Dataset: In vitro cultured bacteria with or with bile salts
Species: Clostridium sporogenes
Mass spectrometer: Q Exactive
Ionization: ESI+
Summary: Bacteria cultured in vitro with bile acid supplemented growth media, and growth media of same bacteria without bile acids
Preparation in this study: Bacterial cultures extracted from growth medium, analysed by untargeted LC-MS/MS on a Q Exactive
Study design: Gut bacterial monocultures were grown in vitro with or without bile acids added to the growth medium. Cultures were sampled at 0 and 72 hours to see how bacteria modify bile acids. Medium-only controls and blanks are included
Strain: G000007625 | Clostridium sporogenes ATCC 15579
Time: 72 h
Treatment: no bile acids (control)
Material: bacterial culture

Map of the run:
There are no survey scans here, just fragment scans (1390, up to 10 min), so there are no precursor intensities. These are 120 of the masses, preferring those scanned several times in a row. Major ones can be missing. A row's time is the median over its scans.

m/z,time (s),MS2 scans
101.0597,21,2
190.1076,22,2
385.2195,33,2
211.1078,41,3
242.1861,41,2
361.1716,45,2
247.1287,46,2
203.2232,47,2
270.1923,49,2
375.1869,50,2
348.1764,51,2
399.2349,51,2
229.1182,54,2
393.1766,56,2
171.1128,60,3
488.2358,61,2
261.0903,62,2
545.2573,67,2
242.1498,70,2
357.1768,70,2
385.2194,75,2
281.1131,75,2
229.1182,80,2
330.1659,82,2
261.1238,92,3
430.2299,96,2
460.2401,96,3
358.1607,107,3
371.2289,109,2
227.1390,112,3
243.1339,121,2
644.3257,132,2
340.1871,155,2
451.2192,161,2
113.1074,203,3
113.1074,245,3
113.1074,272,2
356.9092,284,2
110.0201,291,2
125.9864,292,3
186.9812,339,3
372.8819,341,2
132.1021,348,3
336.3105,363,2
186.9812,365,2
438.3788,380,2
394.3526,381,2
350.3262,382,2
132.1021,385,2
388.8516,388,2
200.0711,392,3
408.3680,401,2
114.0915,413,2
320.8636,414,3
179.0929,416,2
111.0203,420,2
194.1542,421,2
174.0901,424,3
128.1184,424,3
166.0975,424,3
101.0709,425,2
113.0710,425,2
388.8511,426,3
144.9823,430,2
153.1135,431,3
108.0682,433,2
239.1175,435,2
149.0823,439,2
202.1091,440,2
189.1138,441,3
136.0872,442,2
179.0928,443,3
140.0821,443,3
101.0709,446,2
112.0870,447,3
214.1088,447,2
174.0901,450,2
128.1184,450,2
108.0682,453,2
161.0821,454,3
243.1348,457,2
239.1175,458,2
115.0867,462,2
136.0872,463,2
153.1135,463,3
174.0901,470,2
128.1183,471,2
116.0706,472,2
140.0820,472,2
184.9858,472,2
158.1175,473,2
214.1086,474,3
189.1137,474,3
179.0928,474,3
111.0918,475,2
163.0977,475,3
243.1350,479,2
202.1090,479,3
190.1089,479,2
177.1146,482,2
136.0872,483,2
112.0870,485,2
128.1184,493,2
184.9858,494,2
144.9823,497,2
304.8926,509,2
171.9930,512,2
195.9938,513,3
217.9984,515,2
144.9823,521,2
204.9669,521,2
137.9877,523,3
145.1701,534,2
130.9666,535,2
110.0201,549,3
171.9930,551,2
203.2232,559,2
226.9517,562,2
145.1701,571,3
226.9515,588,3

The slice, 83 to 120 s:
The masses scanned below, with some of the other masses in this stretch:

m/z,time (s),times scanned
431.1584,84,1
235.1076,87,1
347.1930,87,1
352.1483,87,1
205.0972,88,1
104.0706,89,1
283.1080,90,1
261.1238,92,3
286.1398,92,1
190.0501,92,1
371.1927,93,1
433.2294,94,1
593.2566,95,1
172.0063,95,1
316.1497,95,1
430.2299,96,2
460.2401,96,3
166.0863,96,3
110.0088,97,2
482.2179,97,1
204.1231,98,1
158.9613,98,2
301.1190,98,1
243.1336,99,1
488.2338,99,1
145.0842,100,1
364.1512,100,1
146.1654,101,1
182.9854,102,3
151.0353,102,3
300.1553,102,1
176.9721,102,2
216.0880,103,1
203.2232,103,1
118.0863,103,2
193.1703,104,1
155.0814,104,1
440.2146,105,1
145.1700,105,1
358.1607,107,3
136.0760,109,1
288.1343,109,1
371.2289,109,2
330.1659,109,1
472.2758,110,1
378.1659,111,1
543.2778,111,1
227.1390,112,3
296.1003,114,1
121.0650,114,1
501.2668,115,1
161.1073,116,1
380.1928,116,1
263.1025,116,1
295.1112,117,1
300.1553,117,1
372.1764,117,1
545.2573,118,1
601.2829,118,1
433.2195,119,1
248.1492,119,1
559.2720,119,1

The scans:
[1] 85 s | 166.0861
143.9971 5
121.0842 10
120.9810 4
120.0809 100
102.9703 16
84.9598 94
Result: [M+H]+ of C9H11NO2; best candidate, uncertain: Phenylalanine, NC(Cc1ccccc1)C(=O)O. Much of the strong signal is not assigned to this ion.

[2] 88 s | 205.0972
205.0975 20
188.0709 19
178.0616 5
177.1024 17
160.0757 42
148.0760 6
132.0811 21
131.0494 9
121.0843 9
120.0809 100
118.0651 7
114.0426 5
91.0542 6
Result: [M+H]+ of C11H12N2O2; a weak lead is O=C1CNC(=O)C(Cc2ccccc2)N1 or something close to it. Class: Carboxylic acids and derivatives.
Peak assignments:
  m/z 205.0975 C11H13N2O2+ precursor
  m/z 188.0709 C11H10NO2+
  m/z 177.1024 C10H13N2O+
  m/z 160.0757 C10H10NO+
  m/z 148.0760 C9H10NO+
  m/z 132.0811 C9H10N+
  m/z 131.0494 C9H7O+
  m/z 120.0809 C8H10N+
  m/z 118.0651 C8H8N+
  m/z 91.0542 C7H7+

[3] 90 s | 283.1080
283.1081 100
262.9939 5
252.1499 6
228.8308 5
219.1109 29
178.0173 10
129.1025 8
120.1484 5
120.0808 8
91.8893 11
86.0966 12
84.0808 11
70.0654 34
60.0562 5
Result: Ion formula probably C11H20N2NaO3S+. This ion alone may not settle the call.
Peak assignments:
  m/z 283.1081 C11H20N2NaO3S+ precursor
  m/z 219.1109 C10H16N2NaO2+
  m/z 129.1025 C6H13N2O+
  m/z 120.0808 C8H10N+
  m/z 86.0966 C5H12N+
  m/z 84.0808 C5H10N+
  m/z 70.0654 C4H8N+

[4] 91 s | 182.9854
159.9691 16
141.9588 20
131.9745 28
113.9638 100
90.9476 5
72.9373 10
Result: Likely inorganic or metal-containing ion.

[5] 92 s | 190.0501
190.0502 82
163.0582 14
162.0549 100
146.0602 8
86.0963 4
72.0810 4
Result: [M+H]+ of C10H7NO3; best candidate, uncertain: Kynurenic acid, O=C(O)c1cc(=O)c2ccccc2[nH]1. Class: Quinolines and derivatives.
Candidates for C10H7NO3 [M+H]+, with the chance of each:
  Kynurenic acid, O=C(O)c1cc(=O)c2ccccc2[nH]1: 54%
  8-hydroxy-2-quinolinecarboxylic acid, O=C(O)c1ccc2cccc(O)c2n1: 5%
  something else: 41%
Peak assignments:
  m/z 190.0502 C10H8NO3+ precursor
  m/z 162.0549 C9H8NO2+
  m/z 146.0602 C9H8NO+

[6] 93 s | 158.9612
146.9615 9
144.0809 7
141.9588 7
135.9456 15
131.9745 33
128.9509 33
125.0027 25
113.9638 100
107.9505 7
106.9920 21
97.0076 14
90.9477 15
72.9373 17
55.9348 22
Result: Likely inorganic or metal-containing ion.

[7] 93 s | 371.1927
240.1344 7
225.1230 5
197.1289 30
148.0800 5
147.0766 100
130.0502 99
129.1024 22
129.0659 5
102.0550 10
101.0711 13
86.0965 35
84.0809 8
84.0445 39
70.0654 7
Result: Ion C16H27N4O6+, likely [M+H]+ of C16H26N4O6; structure open. Class: Carboxylic acids and derivatives.
Candidates for C16H26N4O6 [M+H]+, with the chance of each:
  CC(C)CC(NC(=O)C1CCC(=O)N1)C(=O)NC(CCC(N)=O)C(=O)O (in silico): 7%
  CCC(C)C(NC(=O)C1CCC(=O)N1)C(=O)NC(CCC(N)=O)C(=O)O (in silico): 5%
  something else: 88%
Peak assignments:
  m/z 240.1344 C11H18N3O3+
  m/z 225.1230 C11H17N2O3+
  m/z 197.1289 C10H17N2O2+
  m/z 147.0766 C5H11N2O3+
  m/z 130.0502 C5H8NO3+
  m/z 129.1024 C6H13N2O+
  m/z 129.0659 C5H9N2O2+
  m/z 102.0550 C4H8NO2+
  m/z 101.0711 C4H9N2O+
  m/z 86.0965 C5H12N+
  m/z 84.0809 C5H10N+
  m/z 84.0445 C4H6NO+
  m/z 70.0654 C4H8N+

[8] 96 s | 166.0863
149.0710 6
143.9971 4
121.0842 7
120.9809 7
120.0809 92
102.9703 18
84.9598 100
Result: Ion C9H12NO2+, likely [M+H]+ of C9H11NO2; structure open. Much of the strong signal is not assigned to this ion.

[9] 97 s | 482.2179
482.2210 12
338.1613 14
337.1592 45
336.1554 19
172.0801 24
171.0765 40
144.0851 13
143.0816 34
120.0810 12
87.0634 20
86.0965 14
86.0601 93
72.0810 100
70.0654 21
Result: Fragments with one fitting formula: 171.0765 C7H11N2O3+, 143.0816 C6H11N2O2+, 120.0810 C8H10N+, 86.0965 C5H12N+, 86.0601 C4H8NO+, 72.0810 C4H10N+, 70.0654 C4H8N+. Commonly read as 70.0654 (proline immonium), though other structures fit. No confident formula. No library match.

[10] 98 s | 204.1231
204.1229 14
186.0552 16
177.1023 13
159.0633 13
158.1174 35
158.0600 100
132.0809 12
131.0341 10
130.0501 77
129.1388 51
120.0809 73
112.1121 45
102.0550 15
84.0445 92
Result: The ion is C9H18NO4+. Class: Carboxylic acids and derivatives.
Peak assignments:
  m/z 204.1229 C9H18NO4+ precursor
  m/z 158.1174 C8H16NO2+
  m/z 132.0809 C9H10N+
  m/z 131.0341 C5H7O4+
  m/z 130.0501 C5H8NO3+
  m/z 120.0809 C8H10N+
  m/z 112.1121 C7H14N+
  m/z 102.0550 C4H8NO2+
  m/z 84.0445 C4H6NO+

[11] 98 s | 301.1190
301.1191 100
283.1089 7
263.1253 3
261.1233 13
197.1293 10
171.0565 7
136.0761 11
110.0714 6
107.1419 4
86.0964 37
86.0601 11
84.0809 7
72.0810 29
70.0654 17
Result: Losses from the precursor: H2O to 283.1089. Formula candidates: C16H17N2O4+, score 0.65. If right, neutral C16H16N2O4, [M+H]+. If C16H17N2O4+: assigned product ions: 283.1089 C16H15N2O3+, 136.0761 C8H10NO+, 86.0601 C4H8NO+, 84.0809 C5H10N+, 72.0810 C4H10N+, 70.0654 C4H8N+. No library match.

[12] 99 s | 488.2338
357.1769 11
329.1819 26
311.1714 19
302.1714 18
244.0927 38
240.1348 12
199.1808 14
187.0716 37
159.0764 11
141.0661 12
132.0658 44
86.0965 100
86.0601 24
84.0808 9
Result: Fragments with one fitting formula: 159.0764 C6H11N2O3+, 141.0661 C6H9N2O2+, 132.0658 C5H10NO3+, 86.0965 C5H12N+, 86.0601 C4H8NO+, 84.0808 C5H10N+. Commonly read as 86.0965 (leucine or isoleucine immonium), though other structures fit. No confident formula. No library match.

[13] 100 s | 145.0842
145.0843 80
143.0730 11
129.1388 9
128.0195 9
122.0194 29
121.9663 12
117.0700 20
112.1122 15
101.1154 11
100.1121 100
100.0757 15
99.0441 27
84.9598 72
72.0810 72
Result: Fragments with one fitting formula: 100.0757 C5H10NO+, 99.0441 C5H7O2+, 72.0810 C4H10N+. No confident formula. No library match.

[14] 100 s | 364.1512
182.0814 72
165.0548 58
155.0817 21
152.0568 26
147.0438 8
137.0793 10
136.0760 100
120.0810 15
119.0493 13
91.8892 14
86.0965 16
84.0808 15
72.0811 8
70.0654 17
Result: Ion formula probably C17H22N3O6+.
Peak assignments:
  m/z 182.0814 C9H12NO3+
  m/z 165.0548 C9H9O3+
  m/z 155.0817 C7H11N2O2+
  m/z 147.0438 C9H7O2+
  m/z 136.0760 C8H10NO+
  m/z 120.0810 C8H10N+
  m/z 119.0493 C8H7O+
  m/z 86.0965 C5H12N+
  m/z 84.0808 C5H10N+
  m/z 72.0811 C4H10N+
  m/z 70.0654 C4H8N+

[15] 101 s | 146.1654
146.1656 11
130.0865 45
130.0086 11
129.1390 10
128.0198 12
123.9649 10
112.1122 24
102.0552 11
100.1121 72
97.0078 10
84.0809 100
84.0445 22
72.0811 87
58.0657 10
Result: The ion is C7H20N3+. Much of the strong signal is not assigned to this ion.

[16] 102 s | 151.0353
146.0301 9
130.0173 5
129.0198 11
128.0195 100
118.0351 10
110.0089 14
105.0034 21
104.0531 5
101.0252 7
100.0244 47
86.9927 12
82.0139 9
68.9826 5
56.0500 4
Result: Likely magnesium adduct ion: MgC5H7N2O2+.

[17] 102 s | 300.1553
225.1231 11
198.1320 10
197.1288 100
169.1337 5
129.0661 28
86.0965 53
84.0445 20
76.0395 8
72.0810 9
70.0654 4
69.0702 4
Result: Ion C13H22N3O5+, likely [M+H]+ of C13H21N3O5; structure open.
Peak assignments:
  m/z 225.1231 C11H17N2O3+
  m/z 197.1288 C10H17N2O2+
  m/z 169.1337 C9H17N2O+
  m/z 129.0661 C5H9N2O2+
  m/z 86.0965 C5H12N+
  m/z 84.0445 C4H6NO+
  m/z 76.0395 C2H6NO2+
  m/z 72.0810 C4H10N+
  m/z 70.0654 C4H8N+
  m/z 69.0702 C5H9+

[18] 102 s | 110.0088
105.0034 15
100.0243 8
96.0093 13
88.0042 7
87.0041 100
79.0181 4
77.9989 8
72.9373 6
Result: Likely magnesium adduct ion: MgC3H4NO2+.

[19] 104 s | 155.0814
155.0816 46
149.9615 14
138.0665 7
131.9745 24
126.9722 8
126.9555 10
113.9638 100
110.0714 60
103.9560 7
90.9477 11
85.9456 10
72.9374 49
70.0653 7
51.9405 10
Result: Ion formula probably C7H11N2O2+. A better scan would help confirm this. Much of the strong signal is not assigned to this ion.

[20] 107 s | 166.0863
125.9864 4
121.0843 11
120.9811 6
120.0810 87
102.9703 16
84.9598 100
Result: [M+H]+ of C9H11NO2; best candidate, uncertain: Phenylalanine, NC(Cc1ccccc1)C(=O)O. Much of the strong signal is not assigned to this ion.

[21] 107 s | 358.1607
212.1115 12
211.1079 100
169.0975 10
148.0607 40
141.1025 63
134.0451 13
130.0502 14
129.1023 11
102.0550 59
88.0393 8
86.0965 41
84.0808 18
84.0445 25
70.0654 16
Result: Ion C15H24N3O7+, likely [M+H]+ of C15H23N3O7; structure open. A better scan would help confirm this.
Peak assignments:
  m/z 211.1079 C10H15N2O3+
  m/z 169.0975 C8H13N2O2+
  m/z 148.0607 C5H10NO4+
  m/z 141.1025 C7H13N2O+
  m/z 134.0451 C4H8NO4+
  m/z 130.0502 C5H8NO3+
  m/z 129.1023 C6H13N2O+
  m/z 102.0550 C4H8NO2+
  m/z 88.0393 C3H6NO2+
  m/z 86.0965 C5H12N+
  m/z 84.0808 C5H10N+
  m/z 84.0445 C4H6NO+
  m/z 70.0654 C4H8N+

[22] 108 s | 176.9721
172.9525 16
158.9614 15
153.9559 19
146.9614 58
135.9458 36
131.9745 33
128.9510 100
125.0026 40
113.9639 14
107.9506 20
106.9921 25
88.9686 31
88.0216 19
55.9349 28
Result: Likely inorganic or metal-containing ion.

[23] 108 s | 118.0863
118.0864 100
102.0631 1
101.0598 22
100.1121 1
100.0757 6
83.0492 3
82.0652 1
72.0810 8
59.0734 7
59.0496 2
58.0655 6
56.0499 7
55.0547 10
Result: C5H11NO2, [M+H]+: 5-aminopentanoate or an isomer (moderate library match). NCCCCC(=O)O The spectrum does not separate it from 3-Amino-2,2-dimethylpropanoic acid (CC(C)(CN)C(=O)O). (Organic acids and derivatives > Carboxylic acids and derivatives).
Peak assignments:
  m/z 118.0864 C5H12NO2+ precursor
  m/z 101.0598 C5H9O2+
  m/z 100.0757 C5H10NO+
  m/z 83.0492 C5H7O+
  m/z 82.0652 C5H8N+
  m/z 72.0810 C4H10N+
  m/z 59.0496 C3H7O+
  m/z 58.0655 C3H8N+
  m/z 56.0499 C3H6N+
  m/z 55.0547 C4H7+

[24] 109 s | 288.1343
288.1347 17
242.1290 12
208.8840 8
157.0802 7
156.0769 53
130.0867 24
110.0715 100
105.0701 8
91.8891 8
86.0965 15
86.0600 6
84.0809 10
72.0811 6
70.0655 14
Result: The ion is C15H18N3O3+. Class: Carboxylic acids and derivatives.
Peak assignments:
  m/z 288.1347 C15H18N3O3+ precursor
  m/z 242.1290 C14H16N3O+
  m/z 156.0769 C6H10N3O2+
  m/z 130.0867 C6H12NO2+
  m/z 110.0715 C5H8N3+
  m/z 105.0701 C8H9+
  m/z 86.0965 C5H12N+
  m/z 86.0600 C4H8NO+
  m/z 84.0809 C5H10N+
  m/z 72.0811 C4H10N+
  m/z 70.0655 C4H8N+

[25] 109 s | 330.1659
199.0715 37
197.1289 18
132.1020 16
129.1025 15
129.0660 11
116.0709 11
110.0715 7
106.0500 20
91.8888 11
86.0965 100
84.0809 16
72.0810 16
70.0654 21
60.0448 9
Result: Ion formula probably C14H24N3O6+.
Peak assignments:
  m/z 199.0715 C8H11N2O4+
  m/z 197.1289 C10H17N2O2+
  m/z 132.1020 C6H14NO2+
  m/z 129.1025 C6H13N2O+
  m/z 129.0660 C5H9N2O2+
  m/z 116.0709 C5H10NO2+
  m/z 110.0715 C5H8N3+
  m/z 106.0500 C3H8NO3+
  m/z 86.0965 C5H12N+
  m/z 84.0809 C5H10N+
  m/z 72.0810 C4H10N+
  m/z 70.0654 C4H8N+
  m/z 60.0448 C2H6NO+

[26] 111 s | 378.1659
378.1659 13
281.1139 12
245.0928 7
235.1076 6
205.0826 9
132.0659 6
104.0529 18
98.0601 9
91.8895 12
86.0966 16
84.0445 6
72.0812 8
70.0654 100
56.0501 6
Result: Ion formula probably C18H24N3O6+.
Peak assignments:
  m/z 378.1659 C18H24N3O6+ precursor
  m/z 281.1139 C13H17N2O5+
  m/z 245.0928 C13H13N2O3+
  m/z 235.1076 C12H15N2O3+
  m/z 205.0826 C7H13N2O5+
  m/z 132.0659 C5H10NO3+
  m/z 98.0601 C5H8NO+
  m/z 86.0966 C5H12N+
  m/z 84.0445 C4H6NO+
  m/z 72.0812 C4H10N+
  m/z 70.0654 C4H8N+
  m/z 56.0501 C3H6N+

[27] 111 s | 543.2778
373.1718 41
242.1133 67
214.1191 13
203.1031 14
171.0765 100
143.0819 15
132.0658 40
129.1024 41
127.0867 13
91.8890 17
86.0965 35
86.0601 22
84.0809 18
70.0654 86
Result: Ion formula probably C23H39N6O9+. A better scan would help confirm this.
Peak assignments:
  m/z 373.1718 C15H25N4O7+
  m/z 242.1133 C10H16N3O4+
  m/z 214.1191 C9H16N3O3+
  m/z 171.0765 C7H11N2O3+
  m/z 143.0819 C6H11N2O2+
  m/z 132.0658 C5H10NO3+
  m/z 129.1024 C6H13N2O+
  m/z 127.0867 C6H11N2O+
  m/z 86.0965 C5H12N+
  m/z 86.0601 C4H8NO+
  m/z 84.0809 C5H10N+
  m/z 70.0654 C4H8N+

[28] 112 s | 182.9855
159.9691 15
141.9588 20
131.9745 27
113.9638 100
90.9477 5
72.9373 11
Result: Likely inorganic or metal-containing ion.

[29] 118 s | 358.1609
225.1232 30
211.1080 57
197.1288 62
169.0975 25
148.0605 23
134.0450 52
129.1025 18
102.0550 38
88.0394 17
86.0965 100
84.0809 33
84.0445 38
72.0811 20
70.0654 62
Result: Ion C15H24N3O7+, likely [M+H]+ of C15H23N3O7; structure open.
Peak assignments:
  m/z 225.1232 C11H17N2O3+
  m/z 211.1080 C10H15N2O3+
  m/z 197.1288 C10H17N2O2+
  m/z 169.0975 C8H13N2O2+
  m/z 148.0605 C5H10NO4+
  m/z 134.0450 C4H8NO4+
  m/z 129.1025 C6H13N2O+
  m/z 102.0550 C4H8NO2+
  m/z 88.0394 C3H6NO2+
  m/z 86.0965 C5H12N+
  m/z 84.0809 C5H10N+
  m/z 84.0445 C4H6NO+
  m/z 72.0811 C4H10N+
  m/z 70.0654 C4H8N+

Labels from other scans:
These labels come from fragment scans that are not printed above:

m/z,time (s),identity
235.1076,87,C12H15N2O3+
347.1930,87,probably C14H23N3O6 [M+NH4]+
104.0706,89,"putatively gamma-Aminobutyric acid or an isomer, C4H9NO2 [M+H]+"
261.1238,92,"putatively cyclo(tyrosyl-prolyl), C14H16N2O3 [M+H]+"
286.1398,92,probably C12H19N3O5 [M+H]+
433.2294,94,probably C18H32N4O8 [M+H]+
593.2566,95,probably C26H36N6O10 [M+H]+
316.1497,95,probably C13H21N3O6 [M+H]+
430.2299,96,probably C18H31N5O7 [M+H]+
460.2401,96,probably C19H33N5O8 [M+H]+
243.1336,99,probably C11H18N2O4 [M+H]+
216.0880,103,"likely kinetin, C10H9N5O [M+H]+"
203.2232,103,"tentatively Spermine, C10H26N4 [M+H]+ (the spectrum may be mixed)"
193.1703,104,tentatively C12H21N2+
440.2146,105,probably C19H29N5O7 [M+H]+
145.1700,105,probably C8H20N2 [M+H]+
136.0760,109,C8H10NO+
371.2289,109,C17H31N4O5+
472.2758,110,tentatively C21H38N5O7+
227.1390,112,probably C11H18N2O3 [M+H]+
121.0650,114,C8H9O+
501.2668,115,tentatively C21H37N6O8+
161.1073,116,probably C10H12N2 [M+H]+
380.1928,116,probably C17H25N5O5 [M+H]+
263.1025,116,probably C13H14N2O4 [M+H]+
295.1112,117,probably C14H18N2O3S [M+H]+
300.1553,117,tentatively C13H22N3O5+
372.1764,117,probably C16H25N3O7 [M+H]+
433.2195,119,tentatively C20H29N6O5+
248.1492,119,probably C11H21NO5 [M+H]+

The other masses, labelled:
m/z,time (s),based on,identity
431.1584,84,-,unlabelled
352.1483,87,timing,probably [M+Na]+ of the molecule that gives 347.1930 (C14H23N3O6)
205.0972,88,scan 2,"tentatively O=C1CNC(=O)C(Cc2ccccc2)N1 or an isomer, C11H12N2O2 [M+H]+"
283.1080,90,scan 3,tentatively C11H20N2NaO3S+
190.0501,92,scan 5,"tentatively Kynurenic acid, C10H7NO3 [M+H]+"
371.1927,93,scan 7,probably C16H26N4O6 [M+H]+
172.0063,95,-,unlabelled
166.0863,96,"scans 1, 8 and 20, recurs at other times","tentatively Phenylalanine, C9H11NO2 [M+H]+ (the spectrum may be mixed) (perhaps background, or a peak's tail)"
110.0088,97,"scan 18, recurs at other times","probably a magnesium adduct ion (perhaps background, or a peak's tail)"
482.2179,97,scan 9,unlabelled
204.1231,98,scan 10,C9H18NO4+
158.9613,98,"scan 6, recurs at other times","probably an inorganic or metal-containing ion (perhaps background, or a peak's tail)"
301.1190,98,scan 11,unlabelled
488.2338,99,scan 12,unlabelled
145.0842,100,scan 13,unlabelled
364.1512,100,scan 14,tentatively C17H22N3O6+
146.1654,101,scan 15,probably C7H20N3+ (the spectrum may be mixed)
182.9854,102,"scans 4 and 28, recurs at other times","probably an inorganic or metal-containing ion (perhaps background, or a peak's tail)"
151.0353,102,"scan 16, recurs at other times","probably a magnesium adduct ion (perhaps background, or a peak's tail)"
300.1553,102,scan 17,probably C13H21N3O5 [M+H]+
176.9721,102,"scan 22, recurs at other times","probably an inorganic or metal-containing ion (perhaps background, or a peak's tail)"
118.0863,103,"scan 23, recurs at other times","tentatively 5-aminopentanoate or an isomer, C5H11NO2 [M+H]+ (perhaps background, or a peak's tail)"
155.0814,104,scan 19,tentatively C7H11N2O2+ (the spectrum may be mixed)
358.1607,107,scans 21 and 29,probably C15H23N3O7 [M+H]+
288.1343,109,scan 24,C15H18N3O3+
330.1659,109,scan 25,tentatively C14H24N3O6+
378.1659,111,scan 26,tentatively C18H24N3O6+
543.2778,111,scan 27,tentatively C23H39N6O9+
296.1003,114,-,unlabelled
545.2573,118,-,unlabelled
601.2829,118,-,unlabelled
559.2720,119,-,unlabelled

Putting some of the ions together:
- At 87 s, 2 masses probably come from one molecule, C14H23N3O6: 347.1930 [M+NH4]+ and 352.1483 [M+Na]+.